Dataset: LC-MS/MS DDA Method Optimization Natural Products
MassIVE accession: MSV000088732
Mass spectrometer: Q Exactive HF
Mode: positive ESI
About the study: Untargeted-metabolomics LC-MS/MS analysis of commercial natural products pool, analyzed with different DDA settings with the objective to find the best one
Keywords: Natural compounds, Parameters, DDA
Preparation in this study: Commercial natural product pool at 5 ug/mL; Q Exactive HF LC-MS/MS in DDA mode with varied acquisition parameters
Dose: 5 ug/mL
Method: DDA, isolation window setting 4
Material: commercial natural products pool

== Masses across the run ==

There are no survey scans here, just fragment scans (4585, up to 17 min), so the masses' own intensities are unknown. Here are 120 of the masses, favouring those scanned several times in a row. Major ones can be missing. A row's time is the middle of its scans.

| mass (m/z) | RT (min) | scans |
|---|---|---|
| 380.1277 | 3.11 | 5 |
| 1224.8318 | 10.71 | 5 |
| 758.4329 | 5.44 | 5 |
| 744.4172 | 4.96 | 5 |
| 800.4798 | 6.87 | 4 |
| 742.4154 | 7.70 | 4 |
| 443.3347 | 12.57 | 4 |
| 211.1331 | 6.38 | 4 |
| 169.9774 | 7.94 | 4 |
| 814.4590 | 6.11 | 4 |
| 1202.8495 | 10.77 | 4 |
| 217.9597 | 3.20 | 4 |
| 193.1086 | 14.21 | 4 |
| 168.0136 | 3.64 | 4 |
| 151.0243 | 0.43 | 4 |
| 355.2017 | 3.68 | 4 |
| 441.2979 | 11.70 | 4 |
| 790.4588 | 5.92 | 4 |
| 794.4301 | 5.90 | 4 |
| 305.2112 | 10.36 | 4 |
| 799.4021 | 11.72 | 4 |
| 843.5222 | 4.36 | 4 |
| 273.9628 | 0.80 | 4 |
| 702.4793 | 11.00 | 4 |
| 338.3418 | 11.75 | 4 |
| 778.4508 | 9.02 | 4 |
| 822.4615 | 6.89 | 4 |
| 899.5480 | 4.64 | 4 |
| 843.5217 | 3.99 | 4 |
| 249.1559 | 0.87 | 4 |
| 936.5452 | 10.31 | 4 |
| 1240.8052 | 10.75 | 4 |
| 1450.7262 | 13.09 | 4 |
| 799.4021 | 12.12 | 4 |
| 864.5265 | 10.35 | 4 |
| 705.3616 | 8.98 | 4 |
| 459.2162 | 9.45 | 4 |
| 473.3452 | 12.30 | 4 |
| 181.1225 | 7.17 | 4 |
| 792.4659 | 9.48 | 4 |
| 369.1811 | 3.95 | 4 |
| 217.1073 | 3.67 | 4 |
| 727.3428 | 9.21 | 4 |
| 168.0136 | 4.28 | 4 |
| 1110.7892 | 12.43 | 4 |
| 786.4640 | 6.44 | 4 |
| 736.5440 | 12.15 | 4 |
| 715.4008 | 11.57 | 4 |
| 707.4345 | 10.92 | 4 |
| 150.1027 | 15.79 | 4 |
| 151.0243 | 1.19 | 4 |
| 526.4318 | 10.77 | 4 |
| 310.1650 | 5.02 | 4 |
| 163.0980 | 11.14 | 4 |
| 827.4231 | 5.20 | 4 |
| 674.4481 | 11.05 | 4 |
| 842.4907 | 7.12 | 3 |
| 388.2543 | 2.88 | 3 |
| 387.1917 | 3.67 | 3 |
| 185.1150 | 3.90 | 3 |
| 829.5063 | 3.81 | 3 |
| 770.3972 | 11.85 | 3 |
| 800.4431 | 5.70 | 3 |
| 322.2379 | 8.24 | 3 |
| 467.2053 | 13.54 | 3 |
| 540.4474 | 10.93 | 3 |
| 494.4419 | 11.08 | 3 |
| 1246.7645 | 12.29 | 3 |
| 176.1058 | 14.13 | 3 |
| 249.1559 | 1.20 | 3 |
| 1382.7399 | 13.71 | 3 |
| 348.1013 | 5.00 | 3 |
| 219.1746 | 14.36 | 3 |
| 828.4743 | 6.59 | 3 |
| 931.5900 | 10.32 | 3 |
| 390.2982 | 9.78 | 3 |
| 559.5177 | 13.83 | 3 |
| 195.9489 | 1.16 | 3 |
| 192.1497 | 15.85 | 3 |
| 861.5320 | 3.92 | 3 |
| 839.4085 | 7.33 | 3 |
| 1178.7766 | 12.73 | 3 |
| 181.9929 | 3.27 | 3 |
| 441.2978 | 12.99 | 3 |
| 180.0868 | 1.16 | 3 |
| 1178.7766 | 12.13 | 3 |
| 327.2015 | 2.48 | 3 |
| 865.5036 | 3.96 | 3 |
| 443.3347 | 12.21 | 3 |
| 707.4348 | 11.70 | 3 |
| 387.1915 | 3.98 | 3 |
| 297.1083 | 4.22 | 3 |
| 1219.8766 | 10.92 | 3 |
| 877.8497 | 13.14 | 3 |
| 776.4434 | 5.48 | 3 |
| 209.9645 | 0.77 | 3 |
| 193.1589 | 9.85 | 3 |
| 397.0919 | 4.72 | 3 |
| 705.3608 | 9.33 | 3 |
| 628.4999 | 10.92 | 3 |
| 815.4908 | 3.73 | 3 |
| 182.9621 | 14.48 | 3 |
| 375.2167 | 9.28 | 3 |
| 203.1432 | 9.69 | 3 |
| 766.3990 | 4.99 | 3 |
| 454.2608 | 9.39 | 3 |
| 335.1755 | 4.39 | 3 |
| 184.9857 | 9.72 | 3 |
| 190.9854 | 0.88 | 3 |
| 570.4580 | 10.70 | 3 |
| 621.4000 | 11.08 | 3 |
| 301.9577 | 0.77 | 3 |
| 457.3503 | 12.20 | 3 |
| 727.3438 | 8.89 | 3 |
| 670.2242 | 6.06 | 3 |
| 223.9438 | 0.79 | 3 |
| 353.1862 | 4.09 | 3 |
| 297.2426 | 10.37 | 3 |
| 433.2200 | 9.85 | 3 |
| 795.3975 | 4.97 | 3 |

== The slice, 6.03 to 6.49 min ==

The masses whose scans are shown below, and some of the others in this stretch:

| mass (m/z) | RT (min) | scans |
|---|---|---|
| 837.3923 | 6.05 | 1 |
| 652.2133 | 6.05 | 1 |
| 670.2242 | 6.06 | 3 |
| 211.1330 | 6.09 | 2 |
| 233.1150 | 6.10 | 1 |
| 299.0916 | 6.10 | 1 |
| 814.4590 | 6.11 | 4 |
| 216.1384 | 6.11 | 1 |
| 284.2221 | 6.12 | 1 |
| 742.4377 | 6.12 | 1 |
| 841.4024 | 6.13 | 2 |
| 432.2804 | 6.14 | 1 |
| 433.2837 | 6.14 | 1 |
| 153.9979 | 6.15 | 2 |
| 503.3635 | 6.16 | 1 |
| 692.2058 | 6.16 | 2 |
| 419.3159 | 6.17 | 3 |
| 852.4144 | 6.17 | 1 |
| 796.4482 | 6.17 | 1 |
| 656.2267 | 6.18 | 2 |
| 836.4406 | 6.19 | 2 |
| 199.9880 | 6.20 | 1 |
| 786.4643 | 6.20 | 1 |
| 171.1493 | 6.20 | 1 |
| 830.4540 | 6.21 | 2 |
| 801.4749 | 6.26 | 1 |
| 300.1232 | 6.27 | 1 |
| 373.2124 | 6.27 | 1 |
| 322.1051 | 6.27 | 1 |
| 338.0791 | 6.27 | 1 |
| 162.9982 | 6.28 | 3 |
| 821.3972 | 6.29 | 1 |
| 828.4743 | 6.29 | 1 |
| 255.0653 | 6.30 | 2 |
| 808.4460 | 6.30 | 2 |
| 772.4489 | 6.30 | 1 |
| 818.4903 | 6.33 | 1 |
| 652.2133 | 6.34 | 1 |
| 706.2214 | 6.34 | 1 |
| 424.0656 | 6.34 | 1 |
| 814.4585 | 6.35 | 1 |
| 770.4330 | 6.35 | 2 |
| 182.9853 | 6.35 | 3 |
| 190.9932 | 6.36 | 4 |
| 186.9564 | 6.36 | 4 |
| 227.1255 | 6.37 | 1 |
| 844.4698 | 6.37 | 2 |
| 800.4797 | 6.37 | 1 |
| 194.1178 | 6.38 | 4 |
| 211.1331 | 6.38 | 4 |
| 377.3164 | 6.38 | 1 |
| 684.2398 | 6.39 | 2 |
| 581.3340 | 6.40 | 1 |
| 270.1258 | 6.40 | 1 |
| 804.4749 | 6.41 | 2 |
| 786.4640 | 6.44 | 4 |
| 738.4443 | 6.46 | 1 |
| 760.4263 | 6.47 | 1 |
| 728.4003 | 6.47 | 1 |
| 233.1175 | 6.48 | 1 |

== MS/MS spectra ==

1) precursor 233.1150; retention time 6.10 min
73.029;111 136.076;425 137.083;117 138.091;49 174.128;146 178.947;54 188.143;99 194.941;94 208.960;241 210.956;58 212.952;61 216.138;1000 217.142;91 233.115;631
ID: Ion formula C12H18NaO3+; adduct and structure open. Another ion of the same compound would help confirm this. Some main peaks are unassigned, so the spectrum may be mixed.

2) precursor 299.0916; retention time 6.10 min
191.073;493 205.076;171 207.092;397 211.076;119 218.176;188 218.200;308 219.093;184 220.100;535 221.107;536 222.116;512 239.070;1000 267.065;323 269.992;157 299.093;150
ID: Ion formula probably C17H15O5+. Some main peaks are unassigned, so the spectrum may be mixed.

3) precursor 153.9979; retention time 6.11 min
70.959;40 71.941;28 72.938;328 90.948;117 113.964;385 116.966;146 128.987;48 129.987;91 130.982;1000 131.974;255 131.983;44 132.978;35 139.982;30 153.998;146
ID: Reads as inorganic or metal-containing ion. Confidence 0.80.

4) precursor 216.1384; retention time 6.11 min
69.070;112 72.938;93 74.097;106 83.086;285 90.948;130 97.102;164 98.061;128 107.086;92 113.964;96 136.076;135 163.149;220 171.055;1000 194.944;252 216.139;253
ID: By mass alone: 136.076 C8H10NO+, 107.086 C8H11+, 98.061 C5H8NO+, 74.097 C4H12N+, 69.070 C5H9+. No confident formula. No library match.

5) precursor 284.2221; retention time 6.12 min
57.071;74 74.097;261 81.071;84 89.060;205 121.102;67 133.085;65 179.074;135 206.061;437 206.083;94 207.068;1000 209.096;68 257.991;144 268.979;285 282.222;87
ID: Ion formula probably C16H30NO3+. This spectrum alone may not be enough to confirm it. Some main peaks are unassigned, so the spectrum may be mixed.

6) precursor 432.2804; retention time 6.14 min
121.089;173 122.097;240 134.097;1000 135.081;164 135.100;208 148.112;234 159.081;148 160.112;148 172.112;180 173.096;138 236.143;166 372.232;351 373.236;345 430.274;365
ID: By mass alone: 172.112 C12H14N+, 160.112 C11H14N+, 148.112 C10H14N+, 135.081 C9H11O+, 134.097 C9H12N+, 122.097 C8H12N+. No confident formula. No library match.

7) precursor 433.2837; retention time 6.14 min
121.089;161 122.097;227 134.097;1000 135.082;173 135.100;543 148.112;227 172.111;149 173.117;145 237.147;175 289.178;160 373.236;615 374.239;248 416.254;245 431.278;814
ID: By mass alone: 148.112 C10H14N+, 134.097 C9H12N+. No confident formula. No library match.

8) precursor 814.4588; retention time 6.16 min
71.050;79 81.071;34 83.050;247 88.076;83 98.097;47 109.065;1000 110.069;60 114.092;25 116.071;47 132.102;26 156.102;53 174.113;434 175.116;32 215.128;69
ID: Ion C41H68NO15+, likely [M+H]+ of C41H67NO15; structure open. Confidence 1.00.
Peak assignments:
- 71.050 = C4H7O+
- 83.050 = C5H7O+
- 88.076 = C4H10NO+
- 98.097 = C6H12N+
- 109.065 = C7H9O+
- 116.071 = C5H10NO2+
- 156.102 = C8H14NO2+
- 174.113 = C8H16NO3+
- 215.128 = C11H19O4+
Structure candidates for C41H67NO15 [M+H]+, most likely first:
- Leucomycin V, 3-acetate 4B-butanoate, CCCC(=O)OC1C(C)OC(OC2C(C)OC(OC3C(CC=O)CC(C)C(O)C=CC=CCC(C)OC(=O)CC(OC(C)=O)C3OC)C(O)C2N(C)C)CC1(C)O, p=0.19
- midecamycin, CCC(=O)OC1CC(=O)OC(C)CC=CC=CC(O)C(C)CC(CC=O)C(OC2OC(C)C(OC3CC(C)(O)C(OC(=O)CC)C(C)O3)C(N(C)C)C2O)C1OC, p=0.13
- CCCC(=O)OC1C(C)OC(OC2C(C)OC(OC3C(CC=O)CC(C)C(OC(C)=O)C=CC=CCC(C)OC(=O)CC(O)C3OC)C(O)C2N(C)C)CC1(C)O, p=0.07
- COC1C(OC(C)=O)CC(=O)OC(C)CC=CC=CC(O)C(C)CC(CC=O)C1OC1OC(C)C(OC2CC(C)(O)C(OC(=O)C(C)C)C(C)O2)C(N(C)C)C1O (in silico), p=0.07
- CCCC(=O)OC1(C)CC(OC2C(C)OC(OC3C(CC=O)CC(C)C(O)C=CC=CCC(C)OC(=O)CC(OC(C)=O)C3OC)C(O)C2N(C)C)OC(C)C1O, p=0.06
- none of these, p=0.48

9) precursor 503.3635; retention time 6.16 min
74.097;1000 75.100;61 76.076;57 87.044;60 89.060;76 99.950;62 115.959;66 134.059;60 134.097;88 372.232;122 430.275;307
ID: By mass alone: 89.060 C4H9O2+, 87.044 C4H7O2+, 76.076 C3H10NO+. No confident formula. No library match.

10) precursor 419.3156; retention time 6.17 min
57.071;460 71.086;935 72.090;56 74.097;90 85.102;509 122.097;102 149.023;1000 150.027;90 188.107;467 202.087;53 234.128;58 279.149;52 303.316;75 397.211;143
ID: Ion formula probably C26H43O4+. This spectrum alone may not be enough to confirm it. Confidence 0.76.
Peak assignments:
- 57.071 = C4H9+
- 71.086 = C5H11+
- 85.102 = C6H13+
- 149.023 = C8H5O3+

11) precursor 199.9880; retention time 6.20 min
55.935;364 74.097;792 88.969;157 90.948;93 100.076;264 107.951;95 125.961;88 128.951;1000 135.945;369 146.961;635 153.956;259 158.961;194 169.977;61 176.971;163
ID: Reads as inorganic or metal-containing ion. Confidence 0.80.

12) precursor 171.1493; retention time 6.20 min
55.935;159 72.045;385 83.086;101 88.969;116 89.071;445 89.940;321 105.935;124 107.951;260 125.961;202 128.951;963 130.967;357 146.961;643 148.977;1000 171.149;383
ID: Ion C9H19N2O+, likely [M+H]+ of C9H18N2O; structure open. Some main peaks are unassigned, so the spectrum may be mixed.

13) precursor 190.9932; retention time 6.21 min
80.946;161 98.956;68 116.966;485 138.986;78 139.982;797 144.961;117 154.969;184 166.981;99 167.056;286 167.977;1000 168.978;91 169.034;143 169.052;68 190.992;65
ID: Reads as inorganic or metal-containing ion. Confidence 0.80.

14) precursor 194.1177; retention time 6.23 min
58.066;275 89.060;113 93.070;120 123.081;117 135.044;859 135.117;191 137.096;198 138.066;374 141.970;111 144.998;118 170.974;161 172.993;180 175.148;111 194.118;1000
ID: Ion C11H16NO2+, likely [M+H]+ of C11H15NO2; structure open. Confidence 0.84.
Peak assignments:
- 58.066 = C3H8N+
- 93.070 = C7H9+
- 123.081 = C8H11O+
- 135.044 = C8H7O2+
- 135.117 = C10H15+
- 137.096 = C9H13O+
- 194.118 = C11H16NO2+ precursor
Structure candidates for C11H15NO2 [M+H]+, most likely first:
- 1,3-Benzodioxolylbutanamine, CCC(N)Cc1ccc2c(c1)OCO2, p=0.14
- CNC(C)Cc1cccc(C(=O)O)c1 (in silico), p=0.05
- none of these, p=0.81

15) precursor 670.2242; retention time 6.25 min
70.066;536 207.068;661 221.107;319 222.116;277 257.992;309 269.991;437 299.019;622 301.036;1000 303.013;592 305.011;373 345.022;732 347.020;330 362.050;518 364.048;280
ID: Tentatively CC(C)CC1C(=O)N2CCCC2C2(O)OC(NC(=O)C3C=C4c5cccc6[nH]c(Br)c(c56)CC4[N+](C)([O-])C3)(C(C)C)C(=O)N12 or a related isomer (C32H40BrN5O6, [M+H]+). Confidence 0.51.
Peak assignments:
- 70.066 = C4H8N+
- 207.068 = C14H9NO+•
- 221.107 = C15H13N2+
- 222.116 = C15H14N2+•
- 257.992 = C13H9BrN+
- 269.991 = C14H9BrN+
- 299.019 = C15H12BrN2+
- 303.013 = C14H12BrN2O+
- 345.022 = C14H12BrN5O+•
- 362.050 = C16H17BrN3O2+
Structure candidates for C32H40BrN5O6 [M+H]+, most likely first:
- CC(C)CC1C(=O)N2CCCC2C2(O)OC(NC(=O)C3C=C4c5cccc6[nH]c(Br)c(c56)CC4[N+](C)([O-])C3)(C(C)C)C(=O)N12, p=0.23
- CCC(C)C1C(=O)N2CCCC2C2(O)OC(NC(=O)C3C=C4c5cccc6[nH]c(Br)c(c56)CC4[N+](C)([O-])C3)(C(C)C)C(=O)N12 (in silico), p=0.05
- CC(C)CC1C(=O)N2CCCC2C2(O)OC(NC(=O)C3(O)C=C4c5cccc6[nH]c(Br)c(c56)CC4N(C)C3)(C(C)C)C(=O)N12, p=0.05
- none of these, p=0.67

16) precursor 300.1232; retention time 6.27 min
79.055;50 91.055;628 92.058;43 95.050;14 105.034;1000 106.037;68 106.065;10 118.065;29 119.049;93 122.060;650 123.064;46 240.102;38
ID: C17H17NO4, [M+H]+, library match (level 2). SMILES COC(=O)C(O)C(NC(=O)c1ccccc1)c1ccccc1.
Peak assignments:
- 79.055 = C6H7+ from *c1ccccc1
- 91.055 = C7H7+ benzyl/tropylium
- 95.050 = C6H7O+
- 105.034 = C7H5O+ benzoyl
- 106.065 = C7H8N+
- 118.065 = C8H8N+
- 119.049 = C8H7O+
- 122.060 = C7H8NO+ from *NC(=O)c1ccccc1
- 240.102 = C15H14NO2+ from *C(O)C(NC(=O)c1ccccc1)c1ccccc1

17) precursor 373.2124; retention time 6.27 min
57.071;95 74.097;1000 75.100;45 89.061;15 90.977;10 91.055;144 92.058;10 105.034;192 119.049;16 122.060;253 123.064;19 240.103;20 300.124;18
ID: Ion formula probably C21H29N2O4+. Confidence 0.60.
Peak assignments:
- 57.071 = C4H9+
- 74.097 = C4H12N+
- 91.055 = C7H7+
- 105.034 = C7H5O+
- 122.060 = C7H8NO+

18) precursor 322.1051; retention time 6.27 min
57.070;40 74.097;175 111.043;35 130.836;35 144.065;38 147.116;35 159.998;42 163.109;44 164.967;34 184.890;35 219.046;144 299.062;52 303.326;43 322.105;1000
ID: Elutes with scan 16, and together they fit one molecule, C17H17NO4, as [M+H]+ there and [M+Na]+ here. The ion is then C17H17NNaO4+.

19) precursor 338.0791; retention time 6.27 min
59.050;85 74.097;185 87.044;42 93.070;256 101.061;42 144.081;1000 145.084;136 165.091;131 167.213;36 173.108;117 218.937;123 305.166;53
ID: Elutes with scan 16, and together they fit one molecule, C17H17NO4, as [M+H]+ there and [M+K]+ here. From this scan alone: [M+K]+ of C17H17NO4, probably Bz-RS-ISer(3-Ph)-Ome, COC(=O)C(O)C(NC(=O)c1ccccc1)c1ccccc1. Another ion of the same compound would help confirm this. Confidence 0.73.
Peak assignments:
- 59.050 = C3H7O+
- 87.044 = C4H7O2+
- 93.070 = C7H9+
- 101.061 = C5H9O2+
- 144.081 = C10H10N+
- 165.091 = C10H13O2+

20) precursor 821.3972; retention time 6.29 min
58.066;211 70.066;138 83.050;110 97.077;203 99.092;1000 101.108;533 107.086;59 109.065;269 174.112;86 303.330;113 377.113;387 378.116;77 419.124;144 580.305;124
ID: Ion C43H57N4O12+, likely [M+H]+ of C43H56N4O12; structure open. Confidence 0.88.
Peak assignments:
- 58.066 = C3H8N+
- 70.066 = C4H8N+
- 83.050 = C5H7O+
- 97.077 = C5H9N2+
- 99.092 = C5H11N2+
- 101.108 = C5H13N2+
- 107.086 = C8H11+
- 109.065 = C7H9O+
- 174.112 = C8H16NO3+
- 419.124 = C23H19N2O6+
Structure candidates for C43H56N4O12 [M+H]+, most likely first:
- COC1C=COC2(C)Oc3c(C)c(O)c4c(c3C2=O)C(=O)C(C=NN2CCN(C)CC2)=C(NC(=O)C(C)=CC=CC(C)C(O)C(C)C(O)C(C)C(OC(C)=O)C1C)C4=O, p=0.47
- COC1C=COC2(C)OC3C#CC(=O)c4c(O)c(c(C=NN5CCN(C)CC5)c(O)c4C3=C2O)NC(=O)C(C)=CC=CC(C)C(O)C(C)C(O)C(C)C(OC(C)=O)C1C, p=0.04
- none of these, p=0.49

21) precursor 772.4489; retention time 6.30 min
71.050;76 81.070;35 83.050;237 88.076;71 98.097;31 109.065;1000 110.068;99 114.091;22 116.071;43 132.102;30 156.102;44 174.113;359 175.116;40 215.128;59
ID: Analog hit: Turimycin H-5 | COC1C(O)CC(=O)OC(C)CC=CC=CC(O)C(C)CC(CC=O)C1OC1OC(C)C(OC2CC(C)(O)C(OC(=O)CC(C)C)C(C)O2)C(N(C)C)C1O | [M+H]+ | delta -14.0157 | -CH2. Formula C39H65NO14, [M+H]+. Probably one CH2 fewer (demethylated form or lower homolog); the site is not known. The formula is firmer than the structure.
Peak assignments:
- 71.050 = C4H7O+
- 81.070 = C6H9+
- 83.050 = C5H7O+
- 88.076 = C4H10NO+
- 98.097 = C6H12N+
- 109.065 = C7H9O+
- 114.091 = C6H12NO+
- 116.071 = C5H10NO2+
- 132.102 = C6H14NO2+
- 156.102 = C8H14NO2+
- 174.113 = C8H16NO3+
- 215.128 = C11H19O4+

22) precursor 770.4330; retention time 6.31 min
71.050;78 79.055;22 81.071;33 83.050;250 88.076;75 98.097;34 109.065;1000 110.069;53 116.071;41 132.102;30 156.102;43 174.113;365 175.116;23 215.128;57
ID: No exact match. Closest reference: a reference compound, COC1C(O)CC(=O)OC(C)C=CC=CCC(=O)C(C)CC(CC=O)C1OC1OC(C)C(OC2CC(C)(O)C(OC(=O)CC(C)C)C(C)O2)C(N(C)C)C1O ([M+H]+ 784.4478), shifted by -14.0157 (-CH2). So [M+H]+ of C39H63NO14. Probably one CH2 fewer (demethylated form or lower homolog); the site is not known.
Peak assignments:
- 71.050 = C4H7O+
- 79.055 = C6H7+
- 81.071 = C6H9+
- 83.050 = C5H7O+
- 88.076 = C4H10NO+
- 98.097 = C6H12N+
- 109.065 = C7H9O+
- 116.071 = C5H10NO2+
- 132.102 = C6H14NO2+
- 156.102 = C8H14NO2+
- 174.113 = C8H16NO3+
- 215.128 = C11H19O4+

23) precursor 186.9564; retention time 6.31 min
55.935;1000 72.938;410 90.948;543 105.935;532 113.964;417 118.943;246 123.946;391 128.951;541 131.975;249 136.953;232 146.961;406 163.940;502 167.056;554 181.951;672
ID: Reads as inorganic or metal-containing ion. Confidence 0.80.

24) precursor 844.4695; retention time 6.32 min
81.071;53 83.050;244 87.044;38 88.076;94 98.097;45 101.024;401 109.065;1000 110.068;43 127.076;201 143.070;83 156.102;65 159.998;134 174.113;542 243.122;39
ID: Ion formula C42H70NO16+; adduct and structure open. Confidence 1.00. Class: Carboxylic acids and derivatives.
Peak assignments:
- 81.071 = C6H9+
- 83.050 = C5H7O+
- 88.076 = C4H10NO+
- 98.097 = C6H12N+
- 101.024 = C4H5O3+
- 109.065 = C7H9O+
- 127.076 = C7H11O2+
- 143.070 = C7H11O3+
- 156.102 = C8H14NO2+
- 174.113 = C8H16NO3+

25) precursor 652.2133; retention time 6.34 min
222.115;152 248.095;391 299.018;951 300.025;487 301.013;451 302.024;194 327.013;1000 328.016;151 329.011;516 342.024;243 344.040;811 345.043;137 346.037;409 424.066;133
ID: Ion C32H39BrN5O5+, likely [M+H]+ of C32H38BrN5O5; structure open. Confidence 0.74.
Peak assignments:
- 222.115 = C15H14N2+•
- 248.095 = C16H12N2O+•
- 299.018 = C15H12BrN2+
- 327.013 = C16H12BrN2O+
- 342.024 = C16H13BrN3O+
- 344.040 = C16H15BrN3O+
- 424.066 = C21H19BrN3O2+
Structure candidates for C32H38BrN5O5 [M+H]+, most likely first:
- CC(C)CC1C(=O)N2CCCC2C2(O)OC(NC(=O)C3=CN(C)C4Cc5c(Br)[nH]c6cccc(c56)C4=C3)(C(C)C)C(=O)N12 (in silico), p=0.07
- CCC(C)C1C(=O)N2CCCC2C2(O)OC(NC(=O)C3=CN(C)C4Cc5c(Br)[nH]c6cccc(c56)C4=C3)(C(C)C)C(=O)N12 (in silico), p=0.03
- none of these, p=0.90

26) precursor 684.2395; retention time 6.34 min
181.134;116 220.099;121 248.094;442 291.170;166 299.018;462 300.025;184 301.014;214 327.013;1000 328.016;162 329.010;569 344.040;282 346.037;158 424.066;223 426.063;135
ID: Ion C33H43BrN5O6+, likely [M+H]+ of C33H42BrN5O6; structure open. Confidence 0.89. Class: Ergoline and derivatives.
Peak assignments:
- 181.134 = C10H17N2O+
- 220.099 = C15H12N2+•
- 291.170 = C16H23N2O3+
- 299.018 = C15H12BrN2+
- 327.013 = C16H12BrN2O+
- 329.010 = C7H14BrN4O6+
- 344.040 = C16H15BrN3O+
- 424.066 = C21H19BrN3O2+

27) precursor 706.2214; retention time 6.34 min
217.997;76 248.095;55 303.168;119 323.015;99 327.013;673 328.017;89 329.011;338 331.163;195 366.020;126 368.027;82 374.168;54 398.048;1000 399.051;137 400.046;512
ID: Appears at about the same time as scan 26, and the two masses fit one molecule, C33H42BrN5O6, as [M+H]+ there and [M+Na]+ here. That would make the ion C33H42BrN5NaO6+.
Peak assignments:
- 323.015 = C12H12BrN4O2+
- 329.011 = C10H15BrN2NaO4+
- 366.020 = C13H13BrN5O3+
- 368.027 = C17H16BrNNaO2+
- 398.048 = C17H18BrN3NaO2+
- 400.046 = C22H15BrN3+

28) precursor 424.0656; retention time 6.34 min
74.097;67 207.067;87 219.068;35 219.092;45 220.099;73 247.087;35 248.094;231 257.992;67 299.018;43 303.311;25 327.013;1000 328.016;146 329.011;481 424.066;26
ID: Ion formula probably C21H19BrN3O2+. May be an in-source fragment. Confidence 0.66.
Peak assignments:
- 219.092 = C15H11N2+
- 248.094 = C16H12N2O+•
- 257.992 = C13H9BrN+
- 299.018 = C15H12BrN2+
- 327.013 = C16H12BrN2O+
- 424.066 = C21H19BrN3O2+ precursor

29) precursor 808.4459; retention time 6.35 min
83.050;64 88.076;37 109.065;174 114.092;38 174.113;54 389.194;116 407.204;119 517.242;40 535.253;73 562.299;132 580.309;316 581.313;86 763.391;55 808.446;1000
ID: [M+Na]+ of C40H67NO14, probably Turimycin H-5, COC1C(O)CC(=O)OC(C)CC=CC=CC(O)C(C)CC(CC=O)C1OC1OC(C)C(OC2CC(C)(O)C(OC(=O)CC(C)C)C(C)O2)C(N(C)C)C1O. Confidence 0.73.
Peak assignments:
- 83.050 = C5H7O+
- 88.076 = C4H10NO+
- 109.065 = C7H9O+
- 114.092 = C6H12NO+
- 174.113 = C8H16NO3+
- 389.194 = C20H30NaO6+
- 407.204 = C20H32NaO7+
- 517.242 = C26H38NaO9+
- 535.253 = C26H40NaO10+
- 562.299 = C28H45NNaO9+
- 580.309 = C28H47NNaO10+
- 808.446 = C40H67NNaO14+ precursor
Structure candidates for C40H67NO14 [M+Na]+, most likely first:
- Turimycin H-5, COC1C(O)CC(=O)OC(C)CC=CC=CC(O)C(C)CC(CC=O)C1OC1OC(C)C(OC2CC(C)(O)C(OC(=O)CC(C)C)C(C)O2)C(N(C)C)C1O, p=0.73
- CCCCC(=O)OC1C(C)OC(OC2C(C)OC(OC3C(CC=O)CC(C)C(O)C=CC=CCC(C)OC(=O)CC(O)C3OC)C(O)C2N(C)C)CC1(C)O, p=0.06
- none of these, p=0.21

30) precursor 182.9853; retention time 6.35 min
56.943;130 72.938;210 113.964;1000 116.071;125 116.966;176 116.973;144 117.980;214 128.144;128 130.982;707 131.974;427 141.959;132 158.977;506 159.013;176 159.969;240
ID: Reads as inorganic or metal-containing ion. Confidence 0.65.

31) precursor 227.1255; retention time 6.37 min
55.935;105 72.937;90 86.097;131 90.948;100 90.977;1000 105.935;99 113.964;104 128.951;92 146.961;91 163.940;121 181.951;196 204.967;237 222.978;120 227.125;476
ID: Reads as inorganic or metal-containing ion. A better scan would help confirm this. Confidence 0.78.

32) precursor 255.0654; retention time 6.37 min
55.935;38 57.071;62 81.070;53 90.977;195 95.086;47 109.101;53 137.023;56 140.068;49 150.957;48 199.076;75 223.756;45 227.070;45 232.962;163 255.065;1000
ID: Ion formula C15H11O4+; adduct and structure open.

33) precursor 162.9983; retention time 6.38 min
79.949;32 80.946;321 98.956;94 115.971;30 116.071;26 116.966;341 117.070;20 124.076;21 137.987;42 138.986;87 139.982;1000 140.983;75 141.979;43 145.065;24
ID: Reads as inorganic or metal-containing ion. Confidence 0.80.

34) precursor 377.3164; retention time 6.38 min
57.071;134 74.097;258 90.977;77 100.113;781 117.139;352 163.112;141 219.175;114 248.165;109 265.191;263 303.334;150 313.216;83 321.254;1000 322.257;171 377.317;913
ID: [M+H]+ of C23H40N2O2, probably CC(C)(C)c1cc(CCC(=O)NCCCCCCN)cc(C(C)(C)C)c1O. Confidence 0.76.
Peak assignments:
- 57.071 = C4H9+ from *C(C)(C)C
- 74.097 = C4H12N+ from *CCCCN
- 100.113 = C6H14N+ from *CCCCCCN
- 117.139 = C6H17N2+ from *NCCCCCCN
- 163.112 = C11H15O+
- 219.175 = C15H23O+ from *Cc1cc(C(C)(C)C)c(O)c(C(C)(C)C)c1
- 248.165 = C15H22NO2+
- 265.191 = C15H25N2O2+
- 321.254 = C19H33N2O2+ from *c1cc(CCC(=O)NCCCCCCN)cc(C(C)(C)C)c1O
- 377.317 = C23H41N2O2+ precursor
Structure candidates for C23H40N2O2 [M+H]+, most likely first:
- CC(C)(C)c1cc(CCC(=O)NCCCCCCN)cc(C(C)(C)C)c1O, p=0.76
- none of these, p=0.24

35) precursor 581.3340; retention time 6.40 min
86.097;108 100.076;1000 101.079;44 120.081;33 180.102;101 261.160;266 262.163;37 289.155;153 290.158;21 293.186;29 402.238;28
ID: Likely COC(=O)C(Cc1ccccc1)NC(=O)C(CC(C)C)NC(=O)C(CCc1ccccc1)NC(=O)CN1CCOCC1 or a close isomer (C32H44N4O6, [M+H]+). Confidence 0.75.
Peak assignments:
- 86.097 = C5H12N+
- 100.076 = C5H10NO+
- 180.102 = C10H14NO2+
- 261.160 = C15H21N2O2+
- 289.155 = C16H21N2O3+

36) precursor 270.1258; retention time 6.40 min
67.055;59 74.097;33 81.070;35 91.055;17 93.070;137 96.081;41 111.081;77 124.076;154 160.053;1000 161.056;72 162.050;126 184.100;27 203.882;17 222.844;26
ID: Ion C14H21ClNO2+, likely [M+H]+ of C14H20ClNO2; structure open. Confidence 0.71.
Peak assignments:
- 67.055 = C5H7+
- 93.070 = C7H9+
- 96.081 = C6H10N+
- 111.081 = C7H11O+
- 124.076 = C7H10NO+
- 160.053 = C7H11ClNO+
Structure candidates for C14H20ClNO2 [M+H]+, most likely first:
- CC1=C(CCCl)C(=O)NC1C(O)C1C=CCCC1, p=0.34
- none of these, p=0.66

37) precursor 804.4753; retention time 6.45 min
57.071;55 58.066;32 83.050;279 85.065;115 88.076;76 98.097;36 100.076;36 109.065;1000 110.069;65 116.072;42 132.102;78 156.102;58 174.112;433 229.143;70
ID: Ion C40H70NO15+, likely [M+H]+ of C40H69NO15; structure open. Confidence 0.99.
Peak assignments:
- 57.071 = C4H9+
- 83.050 = C5H7O+
- 85.065 = C5H9O+
- 88.076 = C4H10NO+
- 109.065 = C7H9O+
- 132.102 = C6H14NO2+
- 156.102 = C8H14NO2+
- 174.112 = C8H16NO3+
- 229.143 = C12H21O4+
Structure candidates for C40H69NO15 [M+H]+, most likely first:
- COC1C(OC(C)=O)CC(=O)OC(C)CCCC(O)C(C)CC(CC=O)C1OC1OC(C)C(OC2CC(C)(O)C(OC(=O)CC(C)C)C(C)O2)C(N(C)C)C1O, p=0.07
- COC(C(O)CC(=O)O)C(OC1OC(C)C(OC2CC(C)(O)C(OC(=O)CC(C)C)C(C)O2)C(N(C)C)C1O)C(CC=O)CC(C)C(O)C=CC=CCC(C)O (in silico), p=0.06
- none of these, p=0.87

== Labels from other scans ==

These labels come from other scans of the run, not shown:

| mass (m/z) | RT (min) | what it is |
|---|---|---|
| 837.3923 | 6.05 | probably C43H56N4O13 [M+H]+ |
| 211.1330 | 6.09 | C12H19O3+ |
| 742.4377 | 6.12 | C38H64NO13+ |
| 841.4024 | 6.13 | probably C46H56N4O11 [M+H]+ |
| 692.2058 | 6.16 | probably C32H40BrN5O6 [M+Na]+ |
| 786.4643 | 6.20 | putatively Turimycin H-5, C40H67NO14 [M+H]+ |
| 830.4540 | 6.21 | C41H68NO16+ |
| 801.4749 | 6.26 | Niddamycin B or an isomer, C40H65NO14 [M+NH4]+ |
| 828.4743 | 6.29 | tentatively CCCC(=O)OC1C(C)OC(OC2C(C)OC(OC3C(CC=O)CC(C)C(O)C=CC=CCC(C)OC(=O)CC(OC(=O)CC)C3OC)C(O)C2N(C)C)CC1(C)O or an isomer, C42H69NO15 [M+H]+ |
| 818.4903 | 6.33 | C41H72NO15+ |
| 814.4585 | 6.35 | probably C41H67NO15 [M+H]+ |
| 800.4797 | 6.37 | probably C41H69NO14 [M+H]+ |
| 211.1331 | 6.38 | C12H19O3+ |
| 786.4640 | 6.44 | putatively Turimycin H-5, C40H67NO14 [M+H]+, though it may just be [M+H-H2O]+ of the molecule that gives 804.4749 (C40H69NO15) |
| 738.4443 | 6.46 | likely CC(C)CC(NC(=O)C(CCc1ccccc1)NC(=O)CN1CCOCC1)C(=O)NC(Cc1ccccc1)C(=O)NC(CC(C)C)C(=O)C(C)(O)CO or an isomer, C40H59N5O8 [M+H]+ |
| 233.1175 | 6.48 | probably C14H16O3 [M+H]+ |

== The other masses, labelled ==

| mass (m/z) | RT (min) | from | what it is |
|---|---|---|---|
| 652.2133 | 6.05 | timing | probably [M+H-H2O]+ of the molecule that gives 670.2242 (C32H40BrN5O6) |
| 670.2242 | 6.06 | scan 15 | tentatively CC(C)CC1C(=O)N2CCCC2C2(O)OC(NC(=O)C3C=C4c5cccc6[nH]c(Br)c(c56)CC4[N+](C)([O-])C3)(C(C)C)C(=O)N12 or an isomer, C32H40BrN5O6 [M+H]+ |
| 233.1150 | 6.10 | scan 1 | probably C12H18NaO3+ (the spectrum may be mixed) |
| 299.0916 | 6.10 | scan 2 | tentatively C17H15O5+ (the spectrum may be mixed) |
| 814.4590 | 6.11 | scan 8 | probably C41H67NO15 [M+H]+ |
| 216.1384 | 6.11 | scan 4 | unknown |
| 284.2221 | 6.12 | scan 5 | tentatively C16H30NO3+ (the spectrum may be mixed) |
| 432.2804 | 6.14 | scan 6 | unknown |
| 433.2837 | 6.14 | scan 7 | unknown |
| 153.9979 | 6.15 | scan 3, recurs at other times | probably an inorganic or metal-containing ion (perhaps background, or a peak's tail) |
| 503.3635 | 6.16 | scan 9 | unknown |
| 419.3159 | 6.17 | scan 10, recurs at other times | tentatively C26H43O4+ (perhaps background, or a peak's tail) |
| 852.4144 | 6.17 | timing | probably [M+K]+ of the molecule that gives 814.4590 (C41H67NO15) |
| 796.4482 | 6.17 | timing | probably [M+H-H2O]+ of the molecule that gives 814.4590 (C41H67NO15) |
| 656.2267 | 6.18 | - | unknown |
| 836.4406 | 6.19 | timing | probably [M+Na]+ of the molecule that gives 814.4590 (C41H67NO15) |
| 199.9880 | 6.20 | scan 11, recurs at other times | probably an inorganic or metal-containing ion (perhaps background, or a peak's tail) |
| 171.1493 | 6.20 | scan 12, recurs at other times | probably C9H18N2O [M+H]+ (the spectrum may be mixed) (perhaps background, or a peak's tail) |
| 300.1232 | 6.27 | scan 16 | putatively COC(=O)C(O)C(NC(=O)c1ccccc1)c1ccccc1, C17H17NO4 [M+H]+ |
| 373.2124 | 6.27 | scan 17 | tentatively C21H29N2O4+ |
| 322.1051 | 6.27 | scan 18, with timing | probably [M+Na]+ of the molecule that gives 300.1232 (putatively COC(=O)C(O)C(NC(=O)c1ccccc1)c1ccccc1) |
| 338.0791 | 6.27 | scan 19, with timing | likely Bz-RS-ISer(3-Ph)-Ome, C17H17NO4 [M+K]+, though it may just be [M+K]+ of the molecule that gives 300.1232 (putatively COC(=O)C(O)C(NC(=O)c1ccccc1)c1ccccc1) |
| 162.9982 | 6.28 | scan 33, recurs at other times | probably an inorganic or metal-containing ion (perhaps background, or a peak's tail) |
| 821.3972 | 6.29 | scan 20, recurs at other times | probably C43H56N4O12 [M+H]+ (perhaps background, or a peak's tail) |
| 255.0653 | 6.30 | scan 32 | probably C15H11O4+ |
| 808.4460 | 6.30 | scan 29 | likely Turimycin H-5, C40H67NO14 [M+Na]+ |
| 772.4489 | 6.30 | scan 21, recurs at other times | probably C39H65NO14 [M+H]+ (perhaps background, or a peak's tail) |
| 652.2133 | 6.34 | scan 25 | probably C32H38BrN5O5 [M+H]+ |
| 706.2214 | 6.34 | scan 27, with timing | probably [M+Na]+ of the molecule that gives 684.2398 (C33H42BrN5O6) |
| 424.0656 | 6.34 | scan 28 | tentatively C21H19BrN3O2+ |
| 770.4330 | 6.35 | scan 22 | probably C39H63NO14 [M+H]+ |
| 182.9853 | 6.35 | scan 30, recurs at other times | probably an inorganic or metal-containing ion (perhaps background, or a peak's tail) |
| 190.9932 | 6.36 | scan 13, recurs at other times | probably an inorganic or metal-containing ion (perhaps background, or a peak's tail) |
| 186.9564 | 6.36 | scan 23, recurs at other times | probably an inorganic or metal-containing ion (perhaps background, or a peak's tail) |
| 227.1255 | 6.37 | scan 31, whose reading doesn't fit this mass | unknown |
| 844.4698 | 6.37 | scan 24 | C42H70NO16+ |
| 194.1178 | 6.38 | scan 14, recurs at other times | probably C11H15NO2 [M+H]+ (perhaps background, or a peak's tail) |
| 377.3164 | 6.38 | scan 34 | likely CC(C)(C)c1cc(CCC(=O)NCCCCCCN)cc(C(C)(C)C)c1O, C23H40N2O2 [M+H]+, usually a lab contaminant |
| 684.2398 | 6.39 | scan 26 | probably C33H42BrN5O6 [M+H]+ |
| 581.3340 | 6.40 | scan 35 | likely COC(=O)C(Cc1ccccc1)NC(=O)C(CC(C)C)NC(=O)C(CCc1ccccc1)NC(=O)CN1CCOCC1 or an isomer, C32H44N4O6 [M+H]+ |
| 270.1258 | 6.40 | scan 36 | probably C14H20ClNO2 [M+H]+ |
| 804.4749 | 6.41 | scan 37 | probably C40H69NO15 [M+H]+ |
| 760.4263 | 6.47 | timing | probably [M+Na]+ of the molecule that gives 738.4443 (C40H59N5O8) |
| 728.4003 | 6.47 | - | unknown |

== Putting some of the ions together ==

- At 6.06 min, 2 masses probably come from one molecule, tentatively CC(C)CC1C(=O)N2CCCC2C2(O)OC(NC(=O)C3C=C4c5cccc6[nH]c(Br)c(c56)CC4[N+](C)([O-])C3)(C(C)C)C(=O)N12 or an isomer (C32H40BrN5O6): 670.2242 [M+H]+ and 652.2133 [M+H-H2O]+.
- At 6.11 min, 4 masses probably come from one molecule, C41H67NO15: 814.4590 [M+H]+, 836.4406 [M+Na]+, 852.4144 [M+K]+ and 796.4482 [M+H-H2O]+.
- At 6.27 min, 2 masses probably come from one molecule, putatively COC(=O)C(O)C(NC(=O)c1ccccc1)c1ccccc1 (C17H17NO4): 300.1232 [M+H]+ and 322.1051 [M+Na]+.
- At 6.39 min, 2 masses probably come from one molecule, C33H42BrN5O6: 684.2398 [M+H]+ and 706.2214 [M+Na]+.
- At 6.46 min, 2 masses probably come from one molecule, likely CC(C)CC(NC(=O)C(CCc1ccccc1)NC(=O)CN1CCOCC1)C(=O)NC(Cc1ccccc1)C(=O)NC(CC(C)C)C(=O)C(C)(O)CO or an isomer (C40H59N5O8): 738.4443 [M+H]+ and 760.4263 [M+Na]+.